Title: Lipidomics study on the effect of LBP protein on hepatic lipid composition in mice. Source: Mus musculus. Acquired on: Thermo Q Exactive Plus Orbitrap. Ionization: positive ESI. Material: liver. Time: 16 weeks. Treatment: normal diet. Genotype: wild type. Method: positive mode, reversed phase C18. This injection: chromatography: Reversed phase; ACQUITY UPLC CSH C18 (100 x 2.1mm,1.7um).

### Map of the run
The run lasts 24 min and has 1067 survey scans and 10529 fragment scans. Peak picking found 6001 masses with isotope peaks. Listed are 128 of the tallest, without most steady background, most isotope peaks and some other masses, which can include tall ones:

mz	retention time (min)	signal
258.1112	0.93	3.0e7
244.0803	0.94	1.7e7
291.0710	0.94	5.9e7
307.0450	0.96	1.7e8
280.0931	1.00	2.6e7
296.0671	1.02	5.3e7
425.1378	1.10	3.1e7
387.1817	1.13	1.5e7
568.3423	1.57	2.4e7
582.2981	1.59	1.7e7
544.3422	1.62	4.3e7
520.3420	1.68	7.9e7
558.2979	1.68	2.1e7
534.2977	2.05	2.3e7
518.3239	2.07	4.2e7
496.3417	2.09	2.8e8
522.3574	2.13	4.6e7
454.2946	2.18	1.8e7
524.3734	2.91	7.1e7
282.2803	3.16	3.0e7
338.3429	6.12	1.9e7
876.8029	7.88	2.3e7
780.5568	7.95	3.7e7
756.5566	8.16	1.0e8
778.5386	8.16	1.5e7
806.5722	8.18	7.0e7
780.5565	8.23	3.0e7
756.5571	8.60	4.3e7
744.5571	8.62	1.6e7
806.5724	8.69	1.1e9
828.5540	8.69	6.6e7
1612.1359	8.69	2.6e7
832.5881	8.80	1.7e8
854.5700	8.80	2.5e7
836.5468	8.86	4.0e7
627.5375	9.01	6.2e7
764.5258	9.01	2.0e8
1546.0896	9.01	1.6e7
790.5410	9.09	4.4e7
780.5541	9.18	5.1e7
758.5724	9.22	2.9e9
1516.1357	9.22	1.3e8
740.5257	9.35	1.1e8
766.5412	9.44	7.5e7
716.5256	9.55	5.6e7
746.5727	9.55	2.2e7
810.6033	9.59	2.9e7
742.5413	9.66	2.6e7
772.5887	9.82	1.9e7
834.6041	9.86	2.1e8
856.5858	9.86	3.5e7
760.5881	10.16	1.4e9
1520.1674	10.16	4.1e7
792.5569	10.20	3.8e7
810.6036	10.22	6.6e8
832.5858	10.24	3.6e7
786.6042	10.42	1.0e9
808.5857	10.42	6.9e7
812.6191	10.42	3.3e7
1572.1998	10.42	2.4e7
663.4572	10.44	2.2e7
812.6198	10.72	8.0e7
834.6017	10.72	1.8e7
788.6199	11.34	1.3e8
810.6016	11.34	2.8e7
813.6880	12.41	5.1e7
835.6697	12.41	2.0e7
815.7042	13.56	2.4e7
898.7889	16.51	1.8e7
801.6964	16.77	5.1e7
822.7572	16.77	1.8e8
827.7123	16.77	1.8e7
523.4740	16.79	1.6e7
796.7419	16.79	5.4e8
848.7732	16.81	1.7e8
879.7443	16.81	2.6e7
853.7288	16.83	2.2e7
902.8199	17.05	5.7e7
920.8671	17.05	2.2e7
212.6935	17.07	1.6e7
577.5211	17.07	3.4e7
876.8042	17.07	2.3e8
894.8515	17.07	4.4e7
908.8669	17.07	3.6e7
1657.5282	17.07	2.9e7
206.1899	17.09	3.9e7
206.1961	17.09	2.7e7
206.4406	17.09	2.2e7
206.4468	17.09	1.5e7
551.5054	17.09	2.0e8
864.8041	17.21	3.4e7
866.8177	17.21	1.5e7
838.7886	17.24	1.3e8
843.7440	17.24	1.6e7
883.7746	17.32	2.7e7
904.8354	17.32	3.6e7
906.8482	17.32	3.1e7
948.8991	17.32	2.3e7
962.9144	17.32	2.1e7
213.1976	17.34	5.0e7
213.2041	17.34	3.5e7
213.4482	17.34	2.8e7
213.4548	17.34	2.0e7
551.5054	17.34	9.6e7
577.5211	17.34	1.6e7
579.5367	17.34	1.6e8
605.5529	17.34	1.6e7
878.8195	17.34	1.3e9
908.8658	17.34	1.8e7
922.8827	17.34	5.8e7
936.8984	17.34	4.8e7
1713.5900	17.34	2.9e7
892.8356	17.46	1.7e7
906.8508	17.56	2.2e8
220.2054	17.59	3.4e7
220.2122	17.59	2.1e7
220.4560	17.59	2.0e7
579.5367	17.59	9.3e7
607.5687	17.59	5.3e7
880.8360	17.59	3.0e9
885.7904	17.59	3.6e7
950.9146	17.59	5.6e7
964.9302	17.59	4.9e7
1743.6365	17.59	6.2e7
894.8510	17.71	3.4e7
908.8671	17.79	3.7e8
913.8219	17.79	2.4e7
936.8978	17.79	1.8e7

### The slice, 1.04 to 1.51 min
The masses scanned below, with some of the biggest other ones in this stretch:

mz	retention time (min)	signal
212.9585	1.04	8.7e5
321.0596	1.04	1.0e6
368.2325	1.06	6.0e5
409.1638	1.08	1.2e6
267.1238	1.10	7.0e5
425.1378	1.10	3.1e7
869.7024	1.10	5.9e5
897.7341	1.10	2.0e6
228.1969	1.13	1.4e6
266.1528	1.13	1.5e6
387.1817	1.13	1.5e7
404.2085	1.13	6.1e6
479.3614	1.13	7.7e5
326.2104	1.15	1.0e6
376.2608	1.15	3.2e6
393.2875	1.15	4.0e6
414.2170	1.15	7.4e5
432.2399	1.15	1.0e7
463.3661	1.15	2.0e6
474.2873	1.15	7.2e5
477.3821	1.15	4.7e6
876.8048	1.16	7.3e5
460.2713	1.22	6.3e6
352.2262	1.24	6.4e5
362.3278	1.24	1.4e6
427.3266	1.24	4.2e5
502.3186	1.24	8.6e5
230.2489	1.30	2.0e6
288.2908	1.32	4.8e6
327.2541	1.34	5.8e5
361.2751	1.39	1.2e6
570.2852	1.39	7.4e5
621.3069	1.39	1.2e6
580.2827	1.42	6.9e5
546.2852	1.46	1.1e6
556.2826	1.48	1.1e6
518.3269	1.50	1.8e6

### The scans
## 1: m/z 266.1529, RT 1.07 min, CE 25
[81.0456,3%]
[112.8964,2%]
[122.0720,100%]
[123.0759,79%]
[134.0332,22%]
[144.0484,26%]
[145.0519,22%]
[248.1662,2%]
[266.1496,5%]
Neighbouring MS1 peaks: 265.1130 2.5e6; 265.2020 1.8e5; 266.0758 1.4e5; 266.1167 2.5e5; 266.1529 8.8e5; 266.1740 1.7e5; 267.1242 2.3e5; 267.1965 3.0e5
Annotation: Ion formula C13H25KNO2+; adduct and structure open. Another ion of the same compound would help confirm this.

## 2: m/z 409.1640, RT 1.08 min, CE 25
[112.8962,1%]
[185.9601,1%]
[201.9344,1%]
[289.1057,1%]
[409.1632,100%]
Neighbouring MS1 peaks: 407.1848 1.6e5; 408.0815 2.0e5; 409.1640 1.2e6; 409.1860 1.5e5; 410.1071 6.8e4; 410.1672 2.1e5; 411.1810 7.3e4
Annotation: Ion formula probably C22H26NaO6+.

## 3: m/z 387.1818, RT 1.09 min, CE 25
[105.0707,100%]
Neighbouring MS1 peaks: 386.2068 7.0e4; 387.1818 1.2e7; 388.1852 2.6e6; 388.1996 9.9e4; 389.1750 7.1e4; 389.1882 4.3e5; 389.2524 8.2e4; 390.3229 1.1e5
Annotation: Ion formula probably C22H27O6+.
Assigned peaks:
105.0707 C8H9+

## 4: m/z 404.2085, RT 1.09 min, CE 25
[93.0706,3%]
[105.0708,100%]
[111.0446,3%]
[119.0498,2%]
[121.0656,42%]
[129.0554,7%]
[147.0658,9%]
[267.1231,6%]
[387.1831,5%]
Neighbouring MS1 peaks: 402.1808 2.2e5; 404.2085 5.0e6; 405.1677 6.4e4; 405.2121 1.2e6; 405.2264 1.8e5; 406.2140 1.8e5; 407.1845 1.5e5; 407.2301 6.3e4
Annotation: Elutes with scan 3, and the two masses fit one molecule, C22H26O6, as [M+H]+ there and [M+NH4]+ here. That would make the ion C22H30NO6+.
Assigned peaks:
387.1831 C22H27O6+ (loss of NH3)
147.0658 C6H11O4+
129.0554 C6H9O3+
121.0656 C8H9O+
105.0708 C8H9+
Possible structures for C22H26O6 [M+NH4]+ (probability):
Cc1ccc(C2OC3COC(c4ccc(C)cc4)OC3C(C(O)CO)O2)cc1: 47%
Cc1ccc(C2OCC(C(O)C(O)C3COC(c4ccc(C)cc4)O3)O2)cc1: 9%
Cc1ccccc1C1OC2COC(c3ccccc3C)OC2C(C(O)CO)O1: 4%
Cc1ccc(C2OCC(C3OC(c4ccc(C)cc4)OC3C(O)CO)O2)cc1: 3%
none of these: 37%

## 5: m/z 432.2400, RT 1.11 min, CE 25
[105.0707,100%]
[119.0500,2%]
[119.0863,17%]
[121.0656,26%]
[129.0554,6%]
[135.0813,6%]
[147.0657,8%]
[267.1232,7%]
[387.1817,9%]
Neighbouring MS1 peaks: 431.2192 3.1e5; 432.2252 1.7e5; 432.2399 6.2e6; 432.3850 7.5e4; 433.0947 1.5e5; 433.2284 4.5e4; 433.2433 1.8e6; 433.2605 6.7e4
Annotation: Ion C24H34NO6+, likely [M+NH4]+ of C24H30O6; structure open.
Assigned peaks:
147.0657 C6H11O4+
135.0813 C9H11O+
129.0554 C6H9O3+
121.0656 C8H9O+
119.0863 C9H11+
105.0707 C8H9+

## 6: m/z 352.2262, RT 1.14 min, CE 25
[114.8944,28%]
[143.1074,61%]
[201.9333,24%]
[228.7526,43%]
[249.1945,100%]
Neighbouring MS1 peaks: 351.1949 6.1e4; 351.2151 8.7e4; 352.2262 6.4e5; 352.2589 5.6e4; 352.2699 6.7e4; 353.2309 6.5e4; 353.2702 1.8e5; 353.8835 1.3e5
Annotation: Ion formula probably C18H35KNO3+. Another ion of the same compound would help confirm this.

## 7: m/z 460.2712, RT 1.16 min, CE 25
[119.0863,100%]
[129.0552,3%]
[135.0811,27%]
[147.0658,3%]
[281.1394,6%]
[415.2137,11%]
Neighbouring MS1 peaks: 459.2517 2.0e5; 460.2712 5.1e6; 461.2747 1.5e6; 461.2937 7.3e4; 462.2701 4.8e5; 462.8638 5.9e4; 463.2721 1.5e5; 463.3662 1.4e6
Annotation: Precursor ion composition C26H38NO6+; no structure assigned.
Assigned peaks:
415.2137 C24H31O6+ (loss of C2H7N)
135.0811 C9H11O+
119.0863 C9H11+

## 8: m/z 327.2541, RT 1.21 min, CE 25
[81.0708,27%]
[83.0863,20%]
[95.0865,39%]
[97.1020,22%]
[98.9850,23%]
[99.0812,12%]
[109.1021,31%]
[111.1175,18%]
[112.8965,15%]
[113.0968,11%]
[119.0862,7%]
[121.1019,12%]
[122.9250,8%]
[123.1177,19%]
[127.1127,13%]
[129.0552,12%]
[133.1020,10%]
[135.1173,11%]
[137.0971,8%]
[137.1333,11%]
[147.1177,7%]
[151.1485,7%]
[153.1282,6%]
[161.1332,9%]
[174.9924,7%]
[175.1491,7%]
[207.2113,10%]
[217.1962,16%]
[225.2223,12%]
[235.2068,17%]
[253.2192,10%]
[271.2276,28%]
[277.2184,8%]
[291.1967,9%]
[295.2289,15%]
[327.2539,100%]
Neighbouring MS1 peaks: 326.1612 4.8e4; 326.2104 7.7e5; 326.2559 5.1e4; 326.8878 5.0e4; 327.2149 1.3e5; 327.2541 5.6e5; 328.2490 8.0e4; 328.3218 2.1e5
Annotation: Ion formula C19H35O4+; adduct and structure open.
Assigned peaks:
327.2539 C19H35O4+ precursor
295.2289 C18H31O3+ (loss of CH4O)
277.2184 C18H29O2+
253.2192 C16H29O2+ (loss of C3H6O2)
235.2068 C16H27O+ (loss of C3H8O3)
225.2223 C15H29O+ (loss of C4H6O3)
217.1962 C16H25+
175.1491 C13H19+
161.1332 C12H17+
153.1282 C10H17O+ (loss of C9H18O3)
151.1485 C11H19+ (loss of C8H16O4)
147.1177 C11H15+
137.1333 C10H17+ (loss of C9H18O4)
137.0971 C9H13O+ (loss of C10H22O3)
135.1173 C10H15+ (loss of C9H20O4)
133.1020 C10H13+
129.0552 C6H9O3+ (loss of C13H26O)
127.1127 C8H15O+
123.1177 C9H15+
121.1019 C9H13+
119.0862 C9H11+
113.0968 C7H13O+
111.1175 C8H15+
109.1021 C8H13+
99.0812 C6H11O+
97.1020 C7H13+
95.0865 C7H11+
83.0863 C6H11+
81.0708 C6H9+

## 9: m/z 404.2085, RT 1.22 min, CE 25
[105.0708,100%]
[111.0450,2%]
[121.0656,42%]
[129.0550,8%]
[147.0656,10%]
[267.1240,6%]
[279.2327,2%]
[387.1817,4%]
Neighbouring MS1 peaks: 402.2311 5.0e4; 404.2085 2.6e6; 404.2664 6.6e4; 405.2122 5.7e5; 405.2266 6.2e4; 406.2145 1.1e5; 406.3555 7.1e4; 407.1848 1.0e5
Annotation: Comes out with scan 3, and together they fit one molecule, C22H26O6, as [M+H]+ there and [M+NH4]+ here. That would make the ion C22H30NO6+.
Assigned peaks:
267.1240 C14H19O5+ (loss of C8H11NO)
147.0656 C6H11O4+
129.0550 C6H9O3+
121.0656 C8H9O+
105.0708 C8H9+
Possible structures for C22H26O6 [M+NH4]+ (probability):
Cc1ccc(C2OC3COC(c4ccc(C)cc4)OC3C(C(O)CO)O2)cc1: 47%
Cc1ccc(C2OCC(C(O)C(O)C3COC(c4ccc(C)cc4)O3)O2)cc1: 9%
Cc1ccccc1C1OC2COC(c3ccccc3C)OC2C(C(O)CO)O1: 4%
Cc1ccc(C2OCC(C3OC(c4ccc(C)cc4)OC3C(O)CO)O2)cc1: 3%
none of these: 37%

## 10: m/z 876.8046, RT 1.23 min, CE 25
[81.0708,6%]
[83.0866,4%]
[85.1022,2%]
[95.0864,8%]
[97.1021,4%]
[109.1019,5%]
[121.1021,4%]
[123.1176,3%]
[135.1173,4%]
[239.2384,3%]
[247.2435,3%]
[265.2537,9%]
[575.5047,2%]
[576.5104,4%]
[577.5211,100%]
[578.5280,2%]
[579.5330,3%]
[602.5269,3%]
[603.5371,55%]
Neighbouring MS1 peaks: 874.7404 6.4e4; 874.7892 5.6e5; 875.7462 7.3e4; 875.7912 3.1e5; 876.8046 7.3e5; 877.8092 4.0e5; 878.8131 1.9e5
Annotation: triacylglycerol; TG 52:2; C55H102O6; [M+NH4]+.
Assigned peaks:
109.1019 C8H13+
97.1021 C7H13+
95.0864 C7H11+
81.0708 C6H9+

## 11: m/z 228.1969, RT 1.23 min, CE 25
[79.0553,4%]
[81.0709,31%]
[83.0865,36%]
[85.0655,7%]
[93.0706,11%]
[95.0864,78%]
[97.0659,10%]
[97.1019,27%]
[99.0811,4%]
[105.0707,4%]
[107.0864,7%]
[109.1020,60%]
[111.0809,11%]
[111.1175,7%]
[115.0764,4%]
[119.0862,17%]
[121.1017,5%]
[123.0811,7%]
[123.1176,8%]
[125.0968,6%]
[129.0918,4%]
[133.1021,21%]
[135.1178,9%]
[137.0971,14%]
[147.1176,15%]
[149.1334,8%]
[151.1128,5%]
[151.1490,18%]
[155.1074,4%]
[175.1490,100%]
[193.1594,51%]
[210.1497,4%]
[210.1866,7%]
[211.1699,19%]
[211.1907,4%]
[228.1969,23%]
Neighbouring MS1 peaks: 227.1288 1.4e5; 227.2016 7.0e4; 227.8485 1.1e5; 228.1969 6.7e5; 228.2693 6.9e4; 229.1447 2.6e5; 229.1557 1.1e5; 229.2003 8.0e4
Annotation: Ion formula C13H26NO2+; adduct and structure open. Class: Fatty Acyls.
Assigned peaks:
228.1969 C13H26NO2+ precursor
210.1866 C13H24NO+ (loss of H2O)
193.1594 C13H21O+ (loss of H2O + NH3)
175.1490 C13H19+ (loss of 2 H2O + NH3)
151.1490 C11H19+ (loss of C2H7NO2)
151.1128 C10H15O+
149.1334 C11H17+
147.1176 C11H15+
135.1178 C10H15+
133.1021 C10H13+
129.0918 C7H13O2+ (loss of C6H13N)
125.0968 C8H13O+ (loss of C5H13NO)
123.1176 C9H15+ (loss of C4H11NO2)
123.0811 C8H11O+
121.1017 C9H13+
119.0862 C9H11+
115.0764 C6H11O2+ (loss of C7H15N)
111.1175 C8H15+ (loss of C5H11NO2)
111.0809 C7H11O+ (loss of C6H15NO)
109.1020 C8H13+ (loss of C5H13NO2)
107.0864 C8H11+
105.0707 C8H9+
99.0811 C6H11O+ (loss of C7H15NO)
97.1019 C7H13+ (loss of C6H13NO2)
97.0659 C6H9O+ (loss of C7H17NO)
95.0864 C7H11+ (loss of C6H15NO2)
93.0706 C7H9+
85.0655 C5H9O+ (loss of C8H17NO)
83.0865 C6H11+ (loss of C7H15NO2)
81.0709 C6H9+ (loss of C7H17NO2)

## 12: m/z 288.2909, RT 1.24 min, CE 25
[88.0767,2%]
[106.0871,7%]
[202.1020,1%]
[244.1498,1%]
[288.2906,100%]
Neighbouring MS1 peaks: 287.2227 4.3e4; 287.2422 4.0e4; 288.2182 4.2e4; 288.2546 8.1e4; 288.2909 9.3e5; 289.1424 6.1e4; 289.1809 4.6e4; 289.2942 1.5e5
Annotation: Ion formula C17H38NO2+; adduct and structure open.
Assigned peaks:
288.2906 C17H38NO2+ precursor
106.0871 C4H12NO2+ (loss of C13H26)
88.0767 C4H10NO+

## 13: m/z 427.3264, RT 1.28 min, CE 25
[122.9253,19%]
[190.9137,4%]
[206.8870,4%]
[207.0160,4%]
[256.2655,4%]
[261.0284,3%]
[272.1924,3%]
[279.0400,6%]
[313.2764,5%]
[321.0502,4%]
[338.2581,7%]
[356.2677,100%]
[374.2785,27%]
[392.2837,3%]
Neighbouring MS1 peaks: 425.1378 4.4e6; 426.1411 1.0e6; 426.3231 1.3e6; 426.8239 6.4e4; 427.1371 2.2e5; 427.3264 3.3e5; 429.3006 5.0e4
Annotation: Ion formula C24H44NO5+; adduct and structure open. The selected precursor is its M+1 isotope peak.

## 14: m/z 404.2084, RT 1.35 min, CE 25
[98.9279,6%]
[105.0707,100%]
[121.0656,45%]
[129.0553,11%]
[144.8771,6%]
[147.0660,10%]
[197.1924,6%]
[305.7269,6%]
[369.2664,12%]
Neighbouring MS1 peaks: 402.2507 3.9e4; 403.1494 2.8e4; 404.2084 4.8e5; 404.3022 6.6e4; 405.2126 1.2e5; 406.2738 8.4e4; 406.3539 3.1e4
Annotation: This mass peaks at the same time as that of scan 3, and the two masses fit one molecule, C22H26O6, as [M+H]+ there and [M+NH4]+ here. That would make the ion C22H30NO6+.
Assigned peaks:
197.1924 C13H25O+
147.0660 C6H11O4+
129.0553 C6H9O3+
121.0656 C8H9O+
105.0707 C8H9+
Possible structures for C22H26O6 [M+NH4]+ (probability):
Cc1ccc(C2OC3COC(c4ccc(C)cc4)OC3C(C(O)CO)O2)cc1: 47%
Cc1ccc(C2OCC(C(O)C(O)C3COC(c4ccc(C)cc4)O3)O2)cc1: 9%
Cc1ccccc1C1OC2COC(c3ccccc3C)OC2C(C(O)CO)O1: 4%
Cc1ccc(C2OCC(C3OC(c4ccc(C)cc4)OC3C(O)CO)O2)cc1: 3%
none of these: 37%

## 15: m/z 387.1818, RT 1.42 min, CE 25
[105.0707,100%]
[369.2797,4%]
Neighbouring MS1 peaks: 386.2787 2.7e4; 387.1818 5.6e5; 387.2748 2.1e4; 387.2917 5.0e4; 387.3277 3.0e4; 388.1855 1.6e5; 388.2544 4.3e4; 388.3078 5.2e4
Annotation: This mass peaks at the same time as that of scan 4, and the two masses fit one molecule, C22H26O6, as [M+NH4]+ there and [M+H]+ here. That would make the ion C22H27O6+.
Assigned peaks:
105.0707 C8H9+

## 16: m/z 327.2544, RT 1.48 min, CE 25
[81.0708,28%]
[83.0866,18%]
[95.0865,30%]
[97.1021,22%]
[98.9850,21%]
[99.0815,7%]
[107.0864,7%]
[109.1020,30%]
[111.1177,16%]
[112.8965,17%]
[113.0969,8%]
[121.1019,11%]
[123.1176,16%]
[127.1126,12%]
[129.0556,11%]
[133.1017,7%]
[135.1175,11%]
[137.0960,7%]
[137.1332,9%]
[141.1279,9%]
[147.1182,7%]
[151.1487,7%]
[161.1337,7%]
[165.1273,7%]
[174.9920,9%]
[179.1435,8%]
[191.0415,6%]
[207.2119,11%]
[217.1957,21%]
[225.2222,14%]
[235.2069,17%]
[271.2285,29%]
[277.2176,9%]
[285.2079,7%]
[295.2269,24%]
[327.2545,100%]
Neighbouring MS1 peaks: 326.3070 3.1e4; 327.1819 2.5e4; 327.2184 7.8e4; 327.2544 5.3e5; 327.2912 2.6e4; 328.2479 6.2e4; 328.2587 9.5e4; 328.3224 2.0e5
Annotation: Ion formula C19H35O4+; adduct and structure open.
Assigned peaks:
327.2545 C19H35O4+ precursor
285.2079 C16H29O4+ (loss of C3H6)
277.2176 C18H29O2+
271.2285 C16H31O3+ (loss of C3H4O)
235.2069 C16H27O+ (loss of C3H8O3)
207.2119 C15H27+ (loss of C4H8O4)
161.1337 C12H17+
151.1487 C11H19+ (loss of C8H16O4)
147.1182 C11H15+
141.1279 C9H17O+ (loss of C10H18O3)
137.1332 C10H17+ (loss of C9H18O4)
135.1175 C10H15+ (loss of C9H20O4)
133.1017 C10H13+
129.0556 C6H9O3+ (loss of C13H26O)
127.1126 C8H15O+
123.1176 C9H15+
121.1019 C9H13+
113.0969 C7H13O+
111.1177 C8H15+
109.1020 C8H13+
107.0864 C8H11+
99.0815 C6H11O+
97.1021 C7H13+
95.0865 C7H11+
83.0866 C6H11+
81.0708 C6H9+

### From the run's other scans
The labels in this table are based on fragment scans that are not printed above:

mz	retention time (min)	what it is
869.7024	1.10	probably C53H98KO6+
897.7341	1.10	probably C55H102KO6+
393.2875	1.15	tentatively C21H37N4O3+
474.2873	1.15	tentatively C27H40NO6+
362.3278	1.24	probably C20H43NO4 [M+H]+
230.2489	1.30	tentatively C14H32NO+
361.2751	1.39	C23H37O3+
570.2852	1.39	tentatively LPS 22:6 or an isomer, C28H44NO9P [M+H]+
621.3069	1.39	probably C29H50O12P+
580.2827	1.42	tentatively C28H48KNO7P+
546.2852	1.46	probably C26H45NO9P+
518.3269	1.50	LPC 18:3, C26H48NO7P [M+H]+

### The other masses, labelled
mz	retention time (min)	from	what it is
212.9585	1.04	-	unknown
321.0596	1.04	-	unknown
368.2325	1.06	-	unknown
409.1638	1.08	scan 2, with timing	probably [M+Na]+ of the molecule that gives 404.2085 (C22H26O6)
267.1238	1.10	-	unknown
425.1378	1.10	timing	probably [M+K]+ of the molecule that gives 404.2085 (C22H26O6)
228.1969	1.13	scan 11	C13H26NO2+
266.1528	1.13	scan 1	probably C13H25KNO2+
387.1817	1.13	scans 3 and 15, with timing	probably [M+H]+ of the molecule that gives 404.2085 (C22H26O6)
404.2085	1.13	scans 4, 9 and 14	probably C22H26O6 [M+NH4]+
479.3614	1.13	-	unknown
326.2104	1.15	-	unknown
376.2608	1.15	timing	probably [M+H]+ of the molecule that gives 393.2875 (tentatively C21H33N3O3)
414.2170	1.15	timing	probably [M+K]+ of the molecule that gives 393.2875 (tentatively C21H33N3O3)
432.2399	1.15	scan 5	probably C24H30O6 [M+NH4]+
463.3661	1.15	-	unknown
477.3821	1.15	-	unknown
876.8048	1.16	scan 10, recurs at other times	TG 52:2, C55H102O6 [M+NH4]+ (perhaps background, or a peak's tail)
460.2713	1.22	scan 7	C26H38NO6+
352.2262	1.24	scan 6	tentatively C18H35KNO3+
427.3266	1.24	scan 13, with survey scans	probably an isotope peak of 426.3230
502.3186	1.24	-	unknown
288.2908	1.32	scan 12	C17H38NO2+
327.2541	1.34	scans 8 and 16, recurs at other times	C19H35O4+ (perhaps background, or a peak's tail)
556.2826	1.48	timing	probably [M+K]+ of the molecule that gives 518.3269 (LPC 18:3)

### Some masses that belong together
- At 1.13 min, 4 masses probably come from one molecule, C22H26O6: 404.2085 [M+NH4]+, 387.1817 [M+H]+, 409.1638 [M+Na]+ and 425.1378 [M+K]+.
- At 1.15 min, 3 masses probably come from one molecule, C21H33N3O3: 393.2875 [M+NH4]+, 376.2608 [M+H]+ and 414.2170 [M+K]+.
- At 1.50 min, 2 masses probably come from one molecule, LPC 18:3 (C26H48NO7P): 518.3269 [M+H]+ and 556.2826 [M+K]+.